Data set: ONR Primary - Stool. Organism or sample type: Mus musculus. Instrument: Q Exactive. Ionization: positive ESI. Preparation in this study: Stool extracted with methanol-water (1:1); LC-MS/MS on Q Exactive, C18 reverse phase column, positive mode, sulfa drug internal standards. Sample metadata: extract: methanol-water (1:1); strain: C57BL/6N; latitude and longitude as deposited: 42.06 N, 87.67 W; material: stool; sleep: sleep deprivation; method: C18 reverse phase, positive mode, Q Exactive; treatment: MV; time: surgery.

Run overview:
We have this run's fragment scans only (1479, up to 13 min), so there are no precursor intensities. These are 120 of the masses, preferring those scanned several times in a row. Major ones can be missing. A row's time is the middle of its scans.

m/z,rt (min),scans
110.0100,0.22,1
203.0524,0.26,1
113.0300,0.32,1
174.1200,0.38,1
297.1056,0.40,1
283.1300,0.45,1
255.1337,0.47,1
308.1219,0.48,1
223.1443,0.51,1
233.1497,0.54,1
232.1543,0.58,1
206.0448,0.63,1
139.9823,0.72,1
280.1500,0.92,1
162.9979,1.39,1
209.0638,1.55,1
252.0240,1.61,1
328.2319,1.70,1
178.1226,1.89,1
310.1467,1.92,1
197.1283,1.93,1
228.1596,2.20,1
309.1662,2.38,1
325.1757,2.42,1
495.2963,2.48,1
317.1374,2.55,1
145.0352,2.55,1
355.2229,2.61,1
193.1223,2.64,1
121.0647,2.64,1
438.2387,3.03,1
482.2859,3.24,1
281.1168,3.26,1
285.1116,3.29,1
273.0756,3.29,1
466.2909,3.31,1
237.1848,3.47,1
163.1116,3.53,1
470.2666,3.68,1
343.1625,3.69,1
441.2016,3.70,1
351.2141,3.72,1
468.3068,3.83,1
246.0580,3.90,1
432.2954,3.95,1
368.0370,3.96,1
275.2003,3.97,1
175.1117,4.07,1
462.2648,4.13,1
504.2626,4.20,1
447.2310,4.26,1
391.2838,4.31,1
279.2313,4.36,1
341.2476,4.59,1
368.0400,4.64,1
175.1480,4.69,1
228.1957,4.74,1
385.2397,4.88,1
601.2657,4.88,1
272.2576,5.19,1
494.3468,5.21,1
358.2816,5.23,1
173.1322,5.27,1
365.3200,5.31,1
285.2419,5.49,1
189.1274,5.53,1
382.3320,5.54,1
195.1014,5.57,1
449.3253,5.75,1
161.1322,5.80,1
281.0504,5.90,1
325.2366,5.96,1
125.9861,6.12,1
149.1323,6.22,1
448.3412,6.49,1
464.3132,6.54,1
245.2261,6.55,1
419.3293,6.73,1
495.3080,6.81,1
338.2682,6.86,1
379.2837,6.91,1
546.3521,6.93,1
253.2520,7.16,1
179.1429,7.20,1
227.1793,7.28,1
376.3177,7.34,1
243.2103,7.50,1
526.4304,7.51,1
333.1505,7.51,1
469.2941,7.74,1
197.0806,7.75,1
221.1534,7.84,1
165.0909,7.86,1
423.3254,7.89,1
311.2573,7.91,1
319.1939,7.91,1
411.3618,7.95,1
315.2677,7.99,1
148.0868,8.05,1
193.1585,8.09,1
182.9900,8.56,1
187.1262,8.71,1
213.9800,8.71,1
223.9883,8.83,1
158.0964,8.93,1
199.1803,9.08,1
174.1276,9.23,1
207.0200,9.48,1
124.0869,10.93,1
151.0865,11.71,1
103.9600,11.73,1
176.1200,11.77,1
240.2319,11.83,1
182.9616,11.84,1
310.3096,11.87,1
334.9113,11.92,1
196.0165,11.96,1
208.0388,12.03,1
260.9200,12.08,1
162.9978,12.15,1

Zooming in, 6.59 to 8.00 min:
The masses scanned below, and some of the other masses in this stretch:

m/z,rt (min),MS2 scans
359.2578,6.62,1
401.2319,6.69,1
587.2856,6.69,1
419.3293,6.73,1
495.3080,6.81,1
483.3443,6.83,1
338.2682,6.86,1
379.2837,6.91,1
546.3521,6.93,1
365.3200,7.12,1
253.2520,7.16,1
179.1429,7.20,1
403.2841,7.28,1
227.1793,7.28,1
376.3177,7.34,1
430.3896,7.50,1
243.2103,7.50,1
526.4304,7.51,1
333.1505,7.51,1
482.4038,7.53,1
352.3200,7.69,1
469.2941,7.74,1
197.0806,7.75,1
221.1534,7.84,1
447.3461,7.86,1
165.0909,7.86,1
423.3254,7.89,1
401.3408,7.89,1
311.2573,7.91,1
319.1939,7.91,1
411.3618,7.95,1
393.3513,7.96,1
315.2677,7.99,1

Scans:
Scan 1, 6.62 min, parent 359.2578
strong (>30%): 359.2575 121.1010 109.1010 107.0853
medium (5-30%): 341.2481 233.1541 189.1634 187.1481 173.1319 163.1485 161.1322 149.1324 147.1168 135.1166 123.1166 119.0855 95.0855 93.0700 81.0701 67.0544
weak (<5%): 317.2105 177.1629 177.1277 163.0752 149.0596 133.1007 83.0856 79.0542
The ion is C23H35O3+.
Assigned peaks: 359.2575 = C23H35O3+ precursor; 341.2481 = C23H33O2+ loss of H2O; 233.1541 = C15H21O2+; 189.1634 = C14H21+; 187.1481 = C14H19+; 173.1319 = C13H17+; 163.1485 = C12H19+; 163.0752 = C10H11O2+; 161.1322 = C12H17+; 149.1324 = C11H17+; 147.1168 = C11H15+; 135.1166 = C10H15+; 123.1166 = C9H15+; 121.1010 = C9H13+; 119.0855 = C9H11+; 109.1010 = C8H13+; 107.0853 = C8H11+; 95.0855 = C7H11+; 93.0700 = C7H9+; 83.0856 = C6H11+; 81.0701 = C6H9+; 79.0542 = C6H7+; 67.0544 = C5H7+
Ranked candidates for C23H34O3 [M+H]+: CC12CCC(O)CC1CCC1C2CCC2(C)C(C3=CC(=O)OC3)CCC12 (14%); CC12CCC3C(CCC4(O)CCCCC34C)C1CCC2C1=CC(=O)OC1 (13%); CC12CCCCC1CCC1C2CCC2(C)C1CCC2(O)C1=CC(=O)OC1 (11%); CC12CCCCC1CCC1C2CCC2(C)C(C3=CC(=O)OC3)CC(O)C12 (8%); CC12CCCCC1CCC1C2CCC2(C)C(C3=CC(=O)OC3)CCC12O (8%); none of these (46%)

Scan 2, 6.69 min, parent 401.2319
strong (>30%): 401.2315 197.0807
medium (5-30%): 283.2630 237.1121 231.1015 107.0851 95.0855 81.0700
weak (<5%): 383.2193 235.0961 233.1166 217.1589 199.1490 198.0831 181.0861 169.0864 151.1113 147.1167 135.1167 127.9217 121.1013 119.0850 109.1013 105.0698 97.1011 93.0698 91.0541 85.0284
The ion is C24H33O5+.
Assigned peaks: 401.2315 = C24H33O5+ precursor; 237.1121 = C13H17O4+; 231.1015 = C14H15O3+; 197.0807 = C10H13O4+; 181.0861 = C10H13O3+; 169.0864 = C9H13O3+; 119.0850 = C9H11+; 109.1013 = C8H13+; 107.0851 = C8H11+; 105.0698 = C8H9+; 95.0855 = C7H11+; 81.0700 = C6H9+

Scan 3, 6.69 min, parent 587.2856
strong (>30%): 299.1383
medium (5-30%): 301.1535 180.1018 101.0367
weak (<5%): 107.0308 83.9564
The ion is C33H39N4O6+.
Assigned peaks: 301.1535 = C17H21N2O3+; 299.1383 = C17H19N2O3+; 180.1018 = C10H14NO2+

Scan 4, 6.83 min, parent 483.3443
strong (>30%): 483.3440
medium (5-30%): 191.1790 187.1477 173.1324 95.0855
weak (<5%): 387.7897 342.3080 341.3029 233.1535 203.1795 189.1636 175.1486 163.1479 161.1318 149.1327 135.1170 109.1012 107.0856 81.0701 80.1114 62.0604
The ion is C31H47O4+.
Assigned peaks: 483.3440 = C31H47O4+ precursor; 233.1535 = C15H21O2+; 203.1795 = C15H23+; 191.1790 = C14H23+; 189.1636 = C14H21+; 187.1477 = C14H19+; 175.1486 = C13H19+; 173.1324 = C13H17+; 163.1479 = C12H19+; 161.1318 = C12H17+; 149.1327 = C11H17+; 135.1170 = C10H15+; 109.1012 = C8H13+; 107.0856 = C8H11+; 95.0855 = C7H11+; 81.0701 = C6H9+

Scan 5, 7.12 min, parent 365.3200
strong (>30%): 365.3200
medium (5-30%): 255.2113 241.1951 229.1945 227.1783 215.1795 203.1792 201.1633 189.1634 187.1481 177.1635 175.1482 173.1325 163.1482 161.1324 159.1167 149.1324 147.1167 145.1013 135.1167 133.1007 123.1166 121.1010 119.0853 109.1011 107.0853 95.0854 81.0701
Ion formula probably C27H41+.
Assigned peaks: 365.3200 = C27H41+ precursor; 255.2113 = C19H27+; 241.1951 = C18H25+; 229.1945 = C17H25+; 227.1783 = C17H23+; 215.1795 = C16H23+; 203.1792 = C15H23+; 201.1633 = C15H21+; 189.1634 = C14H21+; 187.1481 = C14H19+; 177.1635 = C13H21+; 175.1482 = C13H19+; 173.1325 = C13H17+; 163.1482 = C12H19+; 161.1324 = C12H17+; 159.1167 = C12H15+; 149.1324 = C11H17+; 147.1167 = C11H15+; 145.1013 = C11H13+; 135.1167 = C10H15+; 133.1007 = C10H13+; 123.1166 = C9H15+; 121.1010 = C9H13+; 119.0853 = C9H11+; 109.1011 = C8H13+; 107.0853 = C8H11+; 95.0854 = C7H11+; 81.0701 = C6H9+

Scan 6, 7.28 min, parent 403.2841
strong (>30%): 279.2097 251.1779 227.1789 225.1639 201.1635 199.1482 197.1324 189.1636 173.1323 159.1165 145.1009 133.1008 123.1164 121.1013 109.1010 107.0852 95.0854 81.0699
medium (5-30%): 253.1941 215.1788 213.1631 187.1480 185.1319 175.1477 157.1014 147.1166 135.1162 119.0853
Ion formula probably C25H39O4+.
Assigned peaks: 253.1941 = C19H25+; 227.1789 = C17H23+; 225.1639 = C17H21+; 215.1788 = C16H23+; 213.1631 = C16H21+; 201.1635 = C15H21+; 199.1482 = C15H19+; 197.1324 = C15H17+; 189.1636 = C14H21+; 187.1480 = C14H19+; 185.1319 = C14H17+; 175.1477 = C13H19+; 173.1323 = C13H17+; 159.1165 = C12H15+; 157.1014 = C12H13+; 147.1166 = C11H15+; 145.1009 = C11H13+; 135.1162 = C10H15+; 133.1008 = C10H13+; 123.1164 = C9H15+; 121.1013 = C9H13+; 119.0853 = C9H11+; 109.1010 = C8H13+; 107.0852 = C8H11+; 95.0854 = C7H11+; 81.0699 = C6H9+

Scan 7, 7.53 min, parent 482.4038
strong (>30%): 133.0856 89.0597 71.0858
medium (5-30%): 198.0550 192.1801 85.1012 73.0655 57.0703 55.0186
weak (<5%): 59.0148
Likely formula C25H52O7 ([M+NH4]+, ion C25H56NO7+).
Assigned peaks: 85.1012 = C6H13+; 73.0655 = C4H9O+; 71.0858 = C5H11+; 57.0703 = C4H9+; 55.0186 = C3H3O+

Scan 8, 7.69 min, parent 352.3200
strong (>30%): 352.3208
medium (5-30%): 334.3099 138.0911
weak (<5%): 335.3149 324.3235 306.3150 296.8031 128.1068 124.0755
Likely formula C22H41NO2 ([M+H]+, ion C22H42NO2+).
Assigned peaks: 352.3208 = C22H42NO2+ precursor; 334.3099 = C22H40NO+ loss of H2O; 306.3150 = C21H40N+ loss of CH2O2; 138.0911 = C8H12NO+; 128.1068 = C7H14NO+; 124.0755 = C7H10NO+

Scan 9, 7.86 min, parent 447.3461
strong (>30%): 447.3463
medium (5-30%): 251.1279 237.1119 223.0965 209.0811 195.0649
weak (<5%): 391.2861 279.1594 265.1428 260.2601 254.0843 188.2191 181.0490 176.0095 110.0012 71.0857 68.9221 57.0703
The ion is C28H47O4+.
Assigned peaks: 447.3463 = C28H47O4+ precursor; 279.1594 = C16H23O4+; 265.1428 = C15H21O4+; 251.1279 = C14H19O4+; 237.1119 = C13H17O4+; 223.0965 = C12H15O4+; 209.0811 = C11H13O4+; 195.0649 = C10H11O4+; 181.0490 = C9H9O4+; 71.0857 = C5H11+; 57.0703 = C4H9+

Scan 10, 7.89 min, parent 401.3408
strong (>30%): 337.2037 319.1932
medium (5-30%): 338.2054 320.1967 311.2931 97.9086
The ion is C27H45O2+. A better scan would help confirm this. Much of the strong signal is not assigned to this ion.

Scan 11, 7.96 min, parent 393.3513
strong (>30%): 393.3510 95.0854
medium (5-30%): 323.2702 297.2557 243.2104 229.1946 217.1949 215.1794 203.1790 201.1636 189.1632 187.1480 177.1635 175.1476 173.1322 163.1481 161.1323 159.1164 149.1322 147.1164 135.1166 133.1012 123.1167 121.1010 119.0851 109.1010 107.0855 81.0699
Ion formula probably C29H45+.
Assigned peaks: 393.3510 = C29H45+ precursor; 243.2104 = C18H27+; 229.1946 = C17H25+; 217.1949 = C16H25+; 215.1794 = C16H23+; 203.1790 = C15H23+; 201.1636 = C15H21+; 189.1632 = C14H21+; 187.1480 = C14H19+; 177.1635 = C13H21+; 175.1476 = C13H19+; 173.1322 = C13H17+; 163.1481 = C12H19+; 161.1323 = C12H17+; 159.1164 = C12H15+; 149.1322 = C11H17+; 147.1164 = C11H15+; 135.1166 = C10H15+; 133.1012 = C10H13+; 123.1167 = C9H15+; 121.1010 = C9H13+; 119.0851 = C9H11+; 109.1010 = C8H13+; 107.0855 = C8H11+; 95.0854 = C7H11+; 81.0699 = C6H9+

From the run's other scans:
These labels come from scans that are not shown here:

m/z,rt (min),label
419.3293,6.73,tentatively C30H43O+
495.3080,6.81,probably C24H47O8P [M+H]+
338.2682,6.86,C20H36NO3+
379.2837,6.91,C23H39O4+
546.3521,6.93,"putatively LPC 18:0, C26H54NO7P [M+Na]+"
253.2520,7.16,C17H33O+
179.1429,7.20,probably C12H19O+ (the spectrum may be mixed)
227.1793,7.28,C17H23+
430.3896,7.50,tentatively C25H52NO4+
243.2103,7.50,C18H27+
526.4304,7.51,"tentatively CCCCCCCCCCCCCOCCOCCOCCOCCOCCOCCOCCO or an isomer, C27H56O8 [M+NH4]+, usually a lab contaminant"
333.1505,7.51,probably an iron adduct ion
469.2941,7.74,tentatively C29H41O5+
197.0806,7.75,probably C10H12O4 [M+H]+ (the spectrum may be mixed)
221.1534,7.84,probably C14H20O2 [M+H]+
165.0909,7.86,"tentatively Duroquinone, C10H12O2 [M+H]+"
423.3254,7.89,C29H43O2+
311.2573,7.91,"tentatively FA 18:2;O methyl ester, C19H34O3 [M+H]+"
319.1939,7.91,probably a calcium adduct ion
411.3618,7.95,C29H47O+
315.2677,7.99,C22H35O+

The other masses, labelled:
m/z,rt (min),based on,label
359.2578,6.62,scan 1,C23H35O3+
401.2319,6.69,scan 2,C24H33O5+
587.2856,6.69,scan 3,C33H39N4O6+
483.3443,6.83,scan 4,C31H47O4+
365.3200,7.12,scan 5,tentatively C27H41+
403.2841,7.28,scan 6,tentatively C25H39O4+
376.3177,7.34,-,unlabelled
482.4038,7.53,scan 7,probably C25H52O7 [M+NH4]+
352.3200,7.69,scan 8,probably C22H41NO2 [M+H]+
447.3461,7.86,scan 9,C28H47O4+
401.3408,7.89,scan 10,probably C27H45O2+ (the spectrum may be mixed)
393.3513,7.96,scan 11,tentatively C29H45+